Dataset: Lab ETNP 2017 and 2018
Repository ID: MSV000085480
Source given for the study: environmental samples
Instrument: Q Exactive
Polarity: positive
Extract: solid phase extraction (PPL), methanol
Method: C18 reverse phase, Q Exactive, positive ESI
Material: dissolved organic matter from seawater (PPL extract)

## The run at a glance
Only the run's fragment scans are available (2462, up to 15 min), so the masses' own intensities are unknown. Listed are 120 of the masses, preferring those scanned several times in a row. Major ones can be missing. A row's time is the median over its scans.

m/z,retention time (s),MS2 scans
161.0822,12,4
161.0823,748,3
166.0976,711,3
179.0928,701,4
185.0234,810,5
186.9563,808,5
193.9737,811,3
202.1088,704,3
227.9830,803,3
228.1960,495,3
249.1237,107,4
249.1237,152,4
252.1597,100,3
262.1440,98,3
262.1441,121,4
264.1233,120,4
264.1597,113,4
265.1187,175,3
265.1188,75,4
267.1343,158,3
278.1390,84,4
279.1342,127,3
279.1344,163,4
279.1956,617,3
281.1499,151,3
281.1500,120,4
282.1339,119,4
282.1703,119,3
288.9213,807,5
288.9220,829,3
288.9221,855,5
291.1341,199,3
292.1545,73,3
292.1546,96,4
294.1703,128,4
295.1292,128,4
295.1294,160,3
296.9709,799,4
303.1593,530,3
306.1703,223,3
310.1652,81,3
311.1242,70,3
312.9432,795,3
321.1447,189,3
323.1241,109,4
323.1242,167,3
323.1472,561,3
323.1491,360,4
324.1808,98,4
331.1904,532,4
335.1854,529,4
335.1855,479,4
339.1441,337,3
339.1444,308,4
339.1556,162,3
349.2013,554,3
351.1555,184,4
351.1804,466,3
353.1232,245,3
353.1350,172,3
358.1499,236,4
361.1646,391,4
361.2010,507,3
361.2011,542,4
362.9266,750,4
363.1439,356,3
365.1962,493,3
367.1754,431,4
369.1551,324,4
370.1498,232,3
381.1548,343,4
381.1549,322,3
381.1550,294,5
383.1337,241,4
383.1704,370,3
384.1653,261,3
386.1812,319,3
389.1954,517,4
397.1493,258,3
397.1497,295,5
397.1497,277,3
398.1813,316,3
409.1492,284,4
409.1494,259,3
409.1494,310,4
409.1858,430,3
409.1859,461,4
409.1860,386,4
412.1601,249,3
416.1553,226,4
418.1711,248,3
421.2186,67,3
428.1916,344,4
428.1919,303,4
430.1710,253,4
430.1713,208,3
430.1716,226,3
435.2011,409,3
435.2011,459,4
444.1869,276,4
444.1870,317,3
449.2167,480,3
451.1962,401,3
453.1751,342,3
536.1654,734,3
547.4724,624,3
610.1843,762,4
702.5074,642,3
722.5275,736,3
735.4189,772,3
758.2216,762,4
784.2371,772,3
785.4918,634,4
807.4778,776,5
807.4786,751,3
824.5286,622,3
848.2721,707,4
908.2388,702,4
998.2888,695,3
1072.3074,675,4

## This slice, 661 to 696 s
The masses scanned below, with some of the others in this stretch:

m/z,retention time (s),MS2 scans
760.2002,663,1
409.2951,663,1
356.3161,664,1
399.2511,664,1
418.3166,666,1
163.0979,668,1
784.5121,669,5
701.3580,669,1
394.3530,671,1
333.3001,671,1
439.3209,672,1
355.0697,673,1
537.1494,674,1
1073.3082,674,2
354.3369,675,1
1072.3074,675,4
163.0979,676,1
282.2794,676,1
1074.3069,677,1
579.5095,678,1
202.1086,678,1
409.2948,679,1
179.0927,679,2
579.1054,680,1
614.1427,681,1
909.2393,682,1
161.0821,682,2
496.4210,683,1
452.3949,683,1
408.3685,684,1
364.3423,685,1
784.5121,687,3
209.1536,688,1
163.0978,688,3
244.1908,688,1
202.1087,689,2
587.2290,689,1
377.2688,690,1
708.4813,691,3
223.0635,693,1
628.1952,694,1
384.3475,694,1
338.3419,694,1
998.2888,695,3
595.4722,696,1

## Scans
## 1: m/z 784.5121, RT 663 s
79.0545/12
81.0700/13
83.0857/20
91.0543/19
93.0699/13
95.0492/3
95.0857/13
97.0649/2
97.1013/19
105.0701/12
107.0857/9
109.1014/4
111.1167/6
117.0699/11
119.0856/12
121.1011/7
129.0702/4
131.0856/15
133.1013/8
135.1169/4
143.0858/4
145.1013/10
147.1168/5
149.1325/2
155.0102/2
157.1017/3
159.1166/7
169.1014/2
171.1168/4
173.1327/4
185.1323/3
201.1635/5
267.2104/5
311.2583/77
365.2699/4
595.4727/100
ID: Level 3: PG 36:6 | C42H71O10P | [M+NH4]+.
Peak formulas, by exact mass:
- m/z 79.0545 C6H7+
- m/z 81.0700 C6H9+
- m/z 83.0857 C6H11+
- m/z 91.0543 C7H7+
- m/z 93.0699 C7H9+
- m/z 95.0857 C7H11+
- m/z 97.1013 C7H13+
- m/z 105.0701 C8H9+
- m/z 107.0857 C8H11+
- m/z 109.1014 C8H13+
- m/z 111.1167 C8H15+
- m/z 117.0699 C9H9+
- m/z 119.0856 C9H11+
- m/z 121.1011 C9H13+
- m/z 129.0702 C10H9+
- m/z 131.0856 C10H11+
- m/z 133.1013 C10H13+
- m/z 135.1169 C10H15+
- m/z 145.1013 C11H13+
- m/z 147.1168 C11H15+
- m/z 159.1166 C12H15+
- m/z 201.1635 C15H21+
- m/z 267.2104 C20H27+
- m/z 311.2583 C19H35O3+
- m/z 365.2699 C22H37O4+
- m/z 595.4727 C39H63O4+

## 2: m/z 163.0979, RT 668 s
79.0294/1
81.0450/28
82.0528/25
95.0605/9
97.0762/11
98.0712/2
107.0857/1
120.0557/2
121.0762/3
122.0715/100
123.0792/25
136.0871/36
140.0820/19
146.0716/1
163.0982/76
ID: Composition C8H11N4+; not identified further. (p = 1.00).
Peak formulas, by exact mass:
- m/z 81.0450 C4H5N2+ loss of C4H6N2
- m/z 95.0605 C5H7N2+ loss of C3H4N2
- m/z 97.0762 C5H9N2+ loss of C3H2N2
- m/z 122.0715 C6H8N3+ loss of C2H3N
- m/z 123.0792 C6H9N3+•
- m/z 136.0871 C7H10N3+ loss of HCN
- m/z 163.0982 precursor

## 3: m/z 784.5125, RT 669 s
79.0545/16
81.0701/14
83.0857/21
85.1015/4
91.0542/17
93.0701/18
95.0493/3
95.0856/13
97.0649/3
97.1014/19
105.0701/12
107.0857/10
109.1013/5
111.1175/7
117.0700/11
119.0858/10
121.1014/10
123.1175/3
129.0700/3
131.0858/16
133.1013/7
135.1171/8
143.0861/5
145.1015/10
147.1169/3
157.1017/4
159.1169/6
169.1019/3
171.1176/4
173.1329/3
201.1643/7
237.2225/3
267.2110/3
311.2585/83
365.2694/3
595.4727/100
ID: Fragments are those of a phosphatidylglycerol (or its isomer BMP). Mass fits PG 36:6, C42H71O10P, as [M+NH4]+.
Peak formulas, by exact mass:
- m/z 79.0545 C6H7+
- m/z 81.0701 C6H9+
- m/z 83.0857 C6H11+
- m/z 91.0542 C7H7+
- m/z 93.0701 C7H9+
- m/z 95.0856 C7H11+
- m/z 97.1014 C7H13+
- m/z 105.0701 C8H9+
- m/z 107.0857 C8H11+
- m/z 109.1013 C8H13+
- m/z 111.1175 C8H15+
- m/z 117.0700 C9H9+
- m/z 119.0858 C9H11+
- m/z 121.1014 C9H13+
- m/z 131.0858 C10H11+
- m/z 133.1013 C10H13+
- m/z 135.1171 C10H15+
- m/z 143.0861 C11H11+
- m/z 145.1015 C11H13+
- m/z 159.1169 C12H15+
- m/z 171.1176 C13H15+
- m/z 201.1643 C15H21+
- m/z 311.2585 C19H35O3+
- m/z 595.4727 C39H63O4+

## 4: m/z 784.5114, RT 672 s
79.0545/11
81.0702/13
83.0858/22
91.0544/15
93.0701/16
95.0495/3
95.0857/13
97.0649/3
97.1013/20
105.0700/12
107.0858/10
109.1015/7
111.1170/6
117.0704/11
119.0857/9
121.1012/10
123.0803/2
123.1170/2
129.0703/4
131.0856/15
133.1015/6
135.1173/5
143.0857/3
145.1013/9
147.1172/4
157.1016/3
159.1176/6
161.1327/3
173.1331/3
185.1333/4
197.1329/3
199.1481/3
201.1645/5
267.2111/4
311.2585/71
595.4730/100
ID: Level 3: PG 36:6 | C42H71O10P | [M+NH4]+.
Peak formulas, by exact mass:
- m/z 79.0545 C6H7+
- m/z 81.0702 C6H9+
- m/z 83.0858 C6H11+
- m/z 91.0544 C7H7+
- m/z 93.0701 C7H9+
- m/z 95.0857 C7H11+
- m/z 97.1013 C7H13+
- m/z 105.0700 C8H9+
- m/z 107.0858 C8H11+
- m/z 109.1015 C8H13+
- m/z 111.1170 C8H15+
- m/z 117.0704 C9H9+
- m/z 119.0857 C9H11+
- m/z 121.1012 C9H13+
- m/z 129.0703 C10H9+
- m/z 131.0856 C10H11+
- m/z 133.1015 C10H13+
- m/z 135.1173 C10H15+
- m/z 145.1013 C11H13+
- m/z 147.1172 C11H15+
- m/z 159.1176 C12H15+
- m/z 201.1645 C15H21+
- m/z 267.2111 C20H27+
- m/z 311.2585 C19H35O3+
- m/z 595.4730 C39H63O4+

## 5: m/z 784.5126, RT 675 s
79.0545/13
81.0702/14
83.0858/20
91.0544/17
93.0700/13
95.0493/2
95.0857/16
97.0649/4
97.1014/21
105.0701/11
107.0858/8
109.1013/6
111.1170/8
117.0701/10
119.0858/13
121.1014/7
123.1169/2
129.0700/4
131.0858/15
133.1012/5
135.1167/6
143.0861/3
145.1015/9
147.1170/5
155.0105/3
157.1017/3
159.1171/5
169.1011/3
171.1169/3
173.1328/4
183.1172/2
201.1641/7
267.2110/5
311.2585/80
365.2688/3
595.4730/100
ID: [M+NH4]+ of PG 36:6, C42H71O10P (rule-based lipid annotation).
Peak formulas, by exact mass:
- m/z 79.0545 C6H7+
- m/z 81.0702 C6H9+
- m/z 83.0858 C6H11+
- m/z 91.0544 C7H7+
- m/z 93.0700 C7H9+
- m/z 95.0857 C7H11+
- m/z 97.0649 C6H9O+
- m/z 97.1014 C7H13+
- m/z 105.0701 C8H9+
- m/z 107.0858 C8H11+
- m/z 109.1013 C8H13+
- m/z 111.1170 C8H15+
- m/z 117.0701 C9H9+
- m/z 119.0858 C9H11+
- m/z 121.1014 C9H13+
- m/z 131.0858 C10H11+
- m/z 133.1012 C10H13+
- m/z 135.1167 C10H15+
- m/z 145.1015 C11H13+
- m/z 147.1170 C11H15+
- m/z 159.1171 C12H15+
- m/z 173.1328 C13H17+
- m/z 201.1641 C15H21+
- m/z 267.2110 C20H27+
- m/z 311.2585 C19H35O3+
- m/z 595.4730 C39H63O4+

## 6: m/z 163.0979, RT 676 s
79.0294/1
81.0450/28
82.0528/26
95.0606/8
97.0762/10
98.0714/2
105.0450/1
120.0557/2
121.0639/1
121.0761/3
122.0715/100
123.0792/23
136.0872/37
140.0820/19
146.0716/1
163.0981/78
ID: Composition C8H11N4+; not identified further. (p = 1.00).
Peak formulas, by exact mass:
- m/z 81.0450 C4H5N2+ loss of C4H6N2
- m/z 95.0606 C5H7N2+ loss of C3H4N2
- m/z 97.0762 C5H9N2+ loss of C3H2N2
- m/z 122.0715 C6H8N3+ loss of C2H3N
- m/z 123.0792 C6H9N3+•
- m/z 136.0872 C7H10N3+ loss of HCN
- m/z 163.0981 precursor

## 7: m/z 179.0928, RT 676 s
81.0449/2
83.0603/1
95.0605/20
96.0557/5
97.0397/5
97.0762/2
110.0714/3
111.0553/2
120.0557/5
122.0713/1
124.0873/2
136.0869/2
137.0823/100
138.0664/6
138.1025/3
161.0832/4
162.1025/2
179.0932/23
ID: Composition C8H11N4O+; not identified further. (p = 1.00).
Peak formulas, by exact mass:
- m/z 95.0605 C5H7N2+ loss of C3H4N2O
- m/z 96.0557 C4H6N3+ loss of C4H5NO
- m/z 97.0397 C4H5N2O+ loss of C4H6N2
- m/z 120.0557 C6H6N3+ loss of C2H5NO
- m/z 137.0823 C6H9N4+ loss of C2H2O
- m/z 138.0664 C6H8N3O+ loss of C2H3N
- m/z 179.0932 precursor

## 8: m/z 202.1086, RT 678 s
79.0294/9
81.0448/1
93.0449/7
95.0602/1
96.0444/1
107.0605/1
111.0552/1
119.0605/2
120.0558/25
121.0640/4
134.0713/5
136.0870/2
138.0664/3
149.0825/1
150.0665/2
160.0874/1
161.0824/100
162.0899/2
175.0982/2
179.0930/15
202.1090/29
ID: Composition C10H12N5+; not identified further. (p = 1.00).
Peak formulas, by exact mass:
- m/z 79.0294 C4H3N2+ loss of C6H9N3
- m/z 93.0449 C5H5N2+ loss of C5H7N3
- m/z 120.0558 C6H6N3+ loss of C4H6N2
- m/z 134.0713 C7H8N3+ loss of C3H4N2
- m/z 161.0824 C8H9N4+ loss of C2H3N
- m/z 202.1090 precursor

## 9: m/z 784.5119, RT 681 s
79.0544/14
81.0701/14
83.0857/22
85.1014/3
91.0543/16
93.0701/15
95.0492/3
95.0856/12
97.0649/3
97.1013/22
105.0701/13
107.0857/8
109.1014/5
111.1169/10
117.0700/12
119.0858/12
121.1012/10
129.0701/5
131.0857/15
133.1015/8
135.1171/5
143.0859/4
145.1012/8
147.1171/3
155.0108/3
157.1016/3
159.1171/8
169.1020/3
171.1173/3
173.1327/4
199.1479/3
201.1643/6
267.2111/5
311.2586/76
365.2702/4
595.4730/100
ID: Lipid: PG 36:6 (C42H71O10P, [M+NH4]+). Sum composition; the individual chains are not resolved.
Peak formulas, by exact mass:
- m/z 79.0544 C6H7+
- m/z 81.0701 C6H9+
- m/z 83.0857 C6H11+
- m/z 91.0543 C7H7+
- m/z 93.0701 C7H9+
- m/z 95.0856 C7H11+
- m/z 97.1013 C7H13+
- m/z 105.0701 C8H9+
- m/z 107.0857 C8H11+
- m/z 109.1014 C8H13+
- m/z 111.1169 C8H15+
- m/z 117.0700 C9H9+
- m/z 119.0858 C9H11+
- m/z 121.1012 C9H13+
- m/z 129.0701 C10H9+
- m/z 131.0857 C10H11+
- m/z 133.1015 C10H13+
- m/z 135.1171 C10H15+
- m/z 145.1012 C11H13+
- m/z 159.1171 C12H15+
- m/z 201.1643 C15H21+
- m/z 267.2111 C20H27+
- m/z 311.2586 C19H35O3+
- m/z 595.4730 C39H63O4+

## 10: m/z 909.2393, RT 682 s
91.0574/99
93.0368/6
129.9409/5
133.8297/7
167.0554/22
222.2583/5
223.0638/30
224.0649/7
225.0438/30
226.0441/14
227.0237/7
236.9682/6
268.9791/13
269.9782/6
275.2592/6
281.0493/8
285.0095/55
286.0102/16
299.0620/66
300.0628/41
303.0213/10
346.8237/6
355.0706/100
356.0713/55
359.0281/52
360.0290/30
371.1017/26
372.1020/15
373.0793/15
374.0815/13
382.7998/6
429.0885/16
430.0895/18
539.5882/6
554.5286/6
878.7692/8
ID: Reads as siloxane background ion. (p = 0.95)

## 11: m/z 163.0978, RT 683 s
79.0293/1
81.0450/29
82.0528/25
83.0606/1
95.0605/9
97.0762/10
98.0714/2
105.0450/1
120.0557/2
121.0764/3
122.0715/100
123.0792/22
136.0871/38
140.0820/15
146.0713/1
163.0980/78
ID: Composition C8H11N4+; not identified further. (p = 1.00).
Peak formulas, by exact mass:
- m/z 81.0450 C4H5N2+ loss of C4H6N2
- m/z 95.0605 C5H7N2+ loss of C3H4N2
- m/z 97.0762 C5H9N2+ loss of C3H2N2
- m/z 122.0715 C6H8N3+ loss of C2H3N
- m/z 123.0792 C6H9N3+•
- m/z 136.0871 C7H10N3+ loss of HCN
- m/z 163.0980 precursor

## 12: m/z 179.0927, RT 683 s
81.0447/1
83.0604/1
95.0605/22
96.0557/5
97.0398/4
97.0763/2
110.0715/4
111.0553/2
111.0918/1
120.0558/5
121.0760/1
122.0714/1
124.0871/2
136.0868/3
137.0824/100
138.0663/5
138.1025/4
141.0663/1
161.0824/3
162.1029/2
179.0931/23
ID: Composition C8H11N4O+; not identified further. (p = 1.00).
Peak formulas, by exact mass:
- m/z 95.0605 C5H7N2+ loss of C3H4N2O
- m/z 96.0557 C4H6N3+ loss of C4H5NO
- m/z 110.0715 C5H8N3+ loss of C3H3NO
- m/z 120.0558 C6H6N3+ loss of C2H5NO
- m/z 137.0824 C6H9N4+ loss of C2H2O
- m/z 138.0663 C6H8N3O+ loss of C2H3N
- m/z 179.0931 precursor

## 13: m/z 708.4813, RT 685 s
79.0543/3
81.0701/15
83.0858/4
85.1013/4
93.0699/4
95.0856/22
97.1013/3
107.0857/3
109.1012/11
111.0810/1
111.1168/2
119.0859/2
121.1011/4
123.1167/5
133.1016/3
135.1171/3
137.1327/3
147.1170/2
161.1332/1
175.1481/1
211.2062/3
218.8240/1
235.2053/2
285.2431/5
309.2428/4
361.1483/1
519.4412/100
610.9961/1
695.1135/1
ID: [M+NH4]+ of PG 30:2, C36H67O10P (rule-based lipid annotation).
Peak formulas, by exact mass:
- m/z 81.0701 C6H9+
- m/z 85.1013 C6H13+
- m/z 93.0699 C7H9+
- m/z 95.0856 C7H11+
- m/z 109.1012 C8H13+
- m/z 121.1011 C9H13+
- m/z 123.1167 C9H15+
- m/z 285.2431 C17H33O3+
- m/z 519.4412 C33H59O4+

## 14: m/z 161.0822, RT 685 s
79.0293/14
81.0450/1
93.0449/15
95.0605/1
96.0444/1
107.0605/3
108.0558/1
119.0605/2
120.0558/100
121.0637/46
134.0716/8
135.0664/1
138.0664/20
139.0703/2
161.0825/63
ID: Composition C8H9N4+; not identified further. (p = 1.00).
Peak formulas, by exact mass:
- m/z 79.0293 C4H3N2+ loss of C4H6N2
- m/z 93.0449 C5H5N2+ loss of C3H4N2
- m/z 120.0558 C6H6N3+ loss of C2H3N
- m/z 121.0637 C6H7N3+•
- m/z 134.0716 C7H8N3+ loss of HCN
- m/z 161.0825 precursor

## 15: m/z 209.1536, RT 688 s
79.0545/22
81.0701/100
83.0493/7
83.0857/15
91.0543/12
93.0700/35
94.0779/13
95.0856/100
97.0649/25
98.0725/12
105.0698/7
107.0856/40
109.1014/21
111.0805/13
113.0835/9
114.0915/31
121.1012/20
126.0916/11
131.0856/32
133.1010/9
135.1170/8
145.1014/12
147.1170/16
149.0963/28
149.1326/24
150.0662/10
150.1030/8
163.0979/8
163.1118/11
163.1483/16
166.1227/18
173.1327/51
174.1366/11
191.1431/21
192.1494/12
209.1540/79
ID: Composition C13H21O2+; not identified further. (p = 1.00).
Peak formulas, by exact mass:
- m/z 79.0545 C6H7+ loss of C7H14O2
- m/z 81.0701 C6H9+ loss of C7H12O2
- m/z 83.0493 C5H7O+ loss of C8H14O
- m/z 83.0857 C6H11+ loss of C7H10O2
- m/z 91.0543 C7H7+ loss of C6H14O2
- m/z 93.0700 C7H9+ loss of C6H12O2
- m/z 95.0856 C7H11+ loss of C6H10O2
- m/z 97.0649 C6H9O+ loss of C7H12O
- m/z 105.0698 C8H9+ loss of C5H12O2
- m/z 107.0856 C8H11+ loss of C5H10O2
- m/z 109.1014 C8H13+ loss of C5H8O2
- m/z 111.0805 C7H11O+ loss of C6H10O
- m/z 121.1012 C9H13+ loss of C4H8O2
- m/z 131.0856 C10H11+
- m/z 133.1010 C10H13+ loss of C3H8O2
- m/z 135.1170 C10H15+ loss of C3H6O2
- m/z 145.1014 C11H13+
- m/z 147.1170 C11H15+ loss of C2H6O2
- m/z 149.0963 C10H13O+ loss of C3H8O
- m/z 149.1326 C11H17+ loss of C2H4O2
- m/z 163.1118 C11H15O+ loss of C2H6O
- m/z 163.1483 C12H19+ loss of CH2O2
- m/z 173.1327 C13H17+ loss of 2 H2O
- m/z 191.1431 C13H19O+ loss of H2O
- m/z 209.1540 precursor

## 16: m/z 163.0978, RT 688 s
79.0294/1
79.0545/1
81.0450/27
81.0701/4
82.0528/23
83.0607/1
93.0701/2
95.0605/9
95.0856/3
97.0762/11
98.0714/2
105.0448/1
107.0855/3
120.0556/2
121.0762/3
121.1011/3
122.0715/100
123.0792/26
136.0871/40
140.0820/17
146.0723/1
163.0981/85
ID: Composition C8H11N4+; not identified further. (p = 1.00).
Peak formulas, by exact mass:
- m/z 81.0450 C4H5N2+ loss of C4H6N2
- m/z 95.0605 C5H7N2+ loss of C3H4N2
- m/z 97.0762 C5H9N2+ loss of C3H2N2
- m/z 122.0715 C6H8N3+ loss of C2H3N
- m/z 123.0792 C6H9N3+•
- m/z 136.0871 C7H10N3+ loss of HCN
- m/z 163.0981 precursor

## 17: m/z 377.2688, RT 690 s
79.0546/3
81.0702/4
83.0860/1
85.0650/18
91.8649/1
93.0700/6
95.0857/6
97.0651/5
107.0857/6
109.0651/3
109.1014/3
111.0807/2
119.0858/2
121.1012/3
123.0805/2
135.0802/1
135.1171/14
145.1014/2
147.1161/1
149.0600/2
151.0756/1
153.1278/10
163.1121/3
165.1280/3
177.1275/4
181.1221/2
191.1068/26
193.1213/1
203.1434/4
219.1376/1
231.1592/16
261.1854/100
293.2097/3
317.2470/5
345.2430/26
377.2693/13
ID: Composition C23H37O4+; not identified further. (p = 0.99).
Peak formulas, by exact mass:
- m/z 85.0650 C5H9O+
- m/z 93.0700 C7H9+
- m/z 95.0857 C7H11+
- m/z 97.0651 C6H9O+
- m/z 107.0857 C8H11+
- m/z 135.1171 C10H15+
- m/z 153.1278 C10H17O+
- m/z 191.1068 C12H15O2+ loss of C11H22O2
- m/z 203.1434 C14H19O+ loss of C9H18O3
- m/z 231.1592 C12H23O4+ loss of C11H14
- m/z 261.1854 C17H25O2+ loss of C6H12O2
- m/z 317.2470 C21H33O2+ loss of C2H4O2
- m/z 345.2430 C22H33O3+ loss of CH4O
- m/z 377.2693 precursor

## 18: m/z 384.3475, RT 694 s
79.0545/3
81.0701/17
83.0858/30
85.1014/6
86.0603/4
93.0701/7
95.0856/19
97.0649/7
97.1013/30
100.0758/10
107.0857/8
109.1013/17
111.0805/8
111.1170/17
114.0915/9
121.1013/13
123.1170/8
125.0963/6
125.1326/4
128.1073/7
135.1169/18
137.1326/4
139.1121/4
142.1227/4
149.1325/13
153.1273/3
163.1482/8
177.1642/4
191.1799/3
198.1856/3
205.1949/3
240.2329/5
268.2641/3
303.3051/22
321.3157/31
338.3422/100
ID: C23H46NO3+; most likely C23H45NO3 as [M+H]+. No structure assigned. (p = 0.98).
Peak formulas, by exact mass:
- m/z 81.0701 C6H9+
- m/z 83.0858 C6H11+
- m/z 85.1014 C6H13+
- m/z 86.0603 C4H8NO+
- m/z 93.0701 C7H9+
- m/z 95.0856 C7H11+
- m/z 97.0649 C6H9O+
- m/z 97.1013 C7H13+
- m/z 100.0758 C5H10NO+
- m/z 107.0857 C8H11+
- m/z 109.1013 C8H13+
- m/z 111.0805 C7H11O+
- m/z 111.1170 C8H15+
- m/z 114.0915 C6H12NO+
- m/z 121.1013 C9H13+
- m/z 123.1170 C9H15+
- m/z 125.0963 C8H13O+
- m/z 128.1073 C7H14NO+
- m/z 135.1169 C10H15+
- m/z 139.1121 C9H15O+
- m/z 149.1325 C11H17+
- m/z 163.1482 C12H19+
- m/z 177.1642 C13H21+
- m/z 240.2329 C15H30NO+ loss of C8H16O2
- m/z 303.3051 C22H39+
- m/z 321.3157 C22H41O+ loss of CH5NO2
- m/z 338.3422 C22H44NO+ loss of CH2O2
Chance of each structure for C23H45NO3 [M+H]+:
- 23-amino-23-oxotricosanoic acid, NC(=O)CCCCCCCCCCCCCCCCCCCCCC(=O)O 0.14
- something else 0.86

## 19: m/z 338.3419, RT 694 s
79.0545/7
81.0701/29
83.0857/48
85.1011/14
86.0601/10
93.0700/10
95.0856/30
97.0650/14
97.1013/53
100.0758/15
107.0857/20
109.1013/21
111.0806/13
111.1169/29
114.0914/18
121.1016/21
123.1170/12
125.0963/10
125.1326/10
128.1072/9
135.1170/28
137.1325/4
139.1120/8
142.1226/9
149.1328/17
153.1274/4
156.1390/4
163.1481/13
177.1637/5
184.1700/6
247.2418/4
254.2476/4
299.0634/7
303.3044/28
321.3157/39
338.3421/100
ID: Composition C22H44NO+; not identified further. (p = 1.00).
Peak formulas, by exact mass:
- m/z 79.0545 C6H7+
- m/z 81.0701 C6H9+
- m/z 83.0857 C6H11+
- m/z 85.1011 C6H13+
- m/z 86.0601 C4H8NO+
- m/z 93.0700 C7H9+
- m/z 95.0856 C7H11+
- m/z 97.0650 C6H9O+
- m/z 97.1013 C7H13+
- m/z 100.0758 C5H10NO+
- m/z 107.0857 C8H11+
- m/z 109.1013 C8H13+
- m/z 111.0806 C7H11O+
- m/z 111.1169 C8H15+
- m/z 114.0914 C6H12NO+
- m/z 121.1016 C9H13+
- m/z 123.1170 C9H15+
- m/z 125.0963 C8H13O+
- m/z 125.1326 C9H17+
- m/z 128.1072 C7H14NO+
- m/z 135.1170 C10H15+
- m/z 137.1325 C10H17+
- m/z 139.1120 C9H15O+ loss of C13H29N
- m/z 142.1226 C8H16NO+ loss of C14H28
- m/z 149.1328 C11H17+
- m/z 153.1274 C10H17O+ loss of C12H27N
- m/z 156.1390 C9H18NO+ loss of C13H26
- m/z 163.1481 C12H19+
- m/z 177.1637 C13H21+
- m/z 184.1700 C11H22NO+ loss of C11H22
- m/z 254.2476 C16H32NO+ loss of C6H12
- m/z 303.3044 C22H39+ loss of H2O + NH3
- m/z 321.3157 C22H41O+ loss of NH3
- m/z 338.3421 precursor

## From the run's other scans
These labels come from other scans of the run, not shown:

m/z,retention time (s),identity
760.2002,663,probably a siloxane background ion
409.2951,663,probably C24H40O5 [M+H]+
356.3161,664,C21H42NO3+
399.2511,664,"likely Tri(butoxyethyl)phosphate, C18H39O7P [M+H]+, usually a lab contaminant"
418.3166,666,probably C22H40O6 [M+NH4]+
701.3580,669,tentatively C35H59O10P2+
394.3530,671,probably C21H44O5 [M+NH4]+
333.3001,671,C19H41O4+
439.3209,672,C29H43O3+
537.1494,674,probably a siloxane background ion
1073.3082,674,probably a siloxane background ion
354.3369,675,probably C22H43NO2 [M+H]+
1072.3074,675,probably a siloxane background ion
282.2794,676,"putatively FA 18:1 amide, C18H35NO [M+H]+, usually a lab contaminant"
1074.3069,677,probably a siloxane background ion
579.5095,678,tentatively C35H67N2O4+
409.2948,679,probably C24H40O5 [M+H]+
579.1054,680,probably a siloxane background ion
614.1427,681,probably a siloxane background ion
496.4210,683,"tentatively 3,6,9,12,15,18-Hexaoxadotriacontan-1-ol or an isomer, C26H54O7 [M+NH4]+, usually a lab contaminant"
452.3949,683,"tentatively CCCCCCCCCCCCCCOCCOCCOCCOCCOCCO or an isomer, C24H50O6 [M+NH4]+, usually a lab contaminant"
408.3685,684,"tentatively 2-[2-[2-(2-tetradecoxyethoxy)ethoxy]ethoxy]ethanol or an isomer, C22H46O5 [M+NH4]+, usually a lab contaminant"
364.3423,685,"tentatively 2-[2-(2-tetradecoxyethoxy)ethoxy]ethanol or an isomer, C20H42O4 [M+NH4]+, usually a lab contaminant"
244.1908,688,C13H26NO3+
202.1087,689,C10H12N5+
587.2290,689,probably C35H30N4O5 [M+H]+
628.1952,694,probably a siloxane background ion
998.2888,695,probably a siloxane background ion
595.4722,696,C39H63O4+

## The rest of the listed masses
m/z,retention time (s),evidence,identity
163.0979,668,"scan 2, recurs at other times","C8H11N4+ (perhaps background, or a peak's tail)"
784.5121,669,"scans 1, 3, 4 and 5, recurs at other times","PG 36:6 or its isomer BMP, C42H71O10P [M+NH4]+ (perhaps background, or a peak's tail)"
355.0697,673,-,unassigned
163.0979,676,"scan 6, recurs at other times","C8H11N4+ (perhaps background, or a peak's tail)"
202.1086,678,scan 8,C10H12N5+
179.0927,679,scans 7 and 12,C8H11N4O+
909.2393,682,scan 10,probably a siloxane background ion
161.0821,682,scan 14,C8H9N4+
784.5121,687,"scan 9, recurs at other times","PG 36:6 or its isomer BMP, C42H71O10P [M+NH4]+ (perhaps background, or a peak's tail)"
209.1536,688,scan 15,C13H21O2+
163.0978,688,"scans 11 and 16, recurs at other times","C8H11N4+ (perhaps background, or a peak's tail)"
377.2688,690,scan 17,C23H37O4+
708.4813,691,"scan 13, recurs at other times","PG 30:2 or its isomer BMP, C36H67O10P [M+NH4]+ (perhaps background, or a peak's tail)"
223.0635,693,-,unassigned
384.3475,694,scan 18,probably C23H45NO3 [M+H]+
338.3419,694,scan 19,C22H44NO+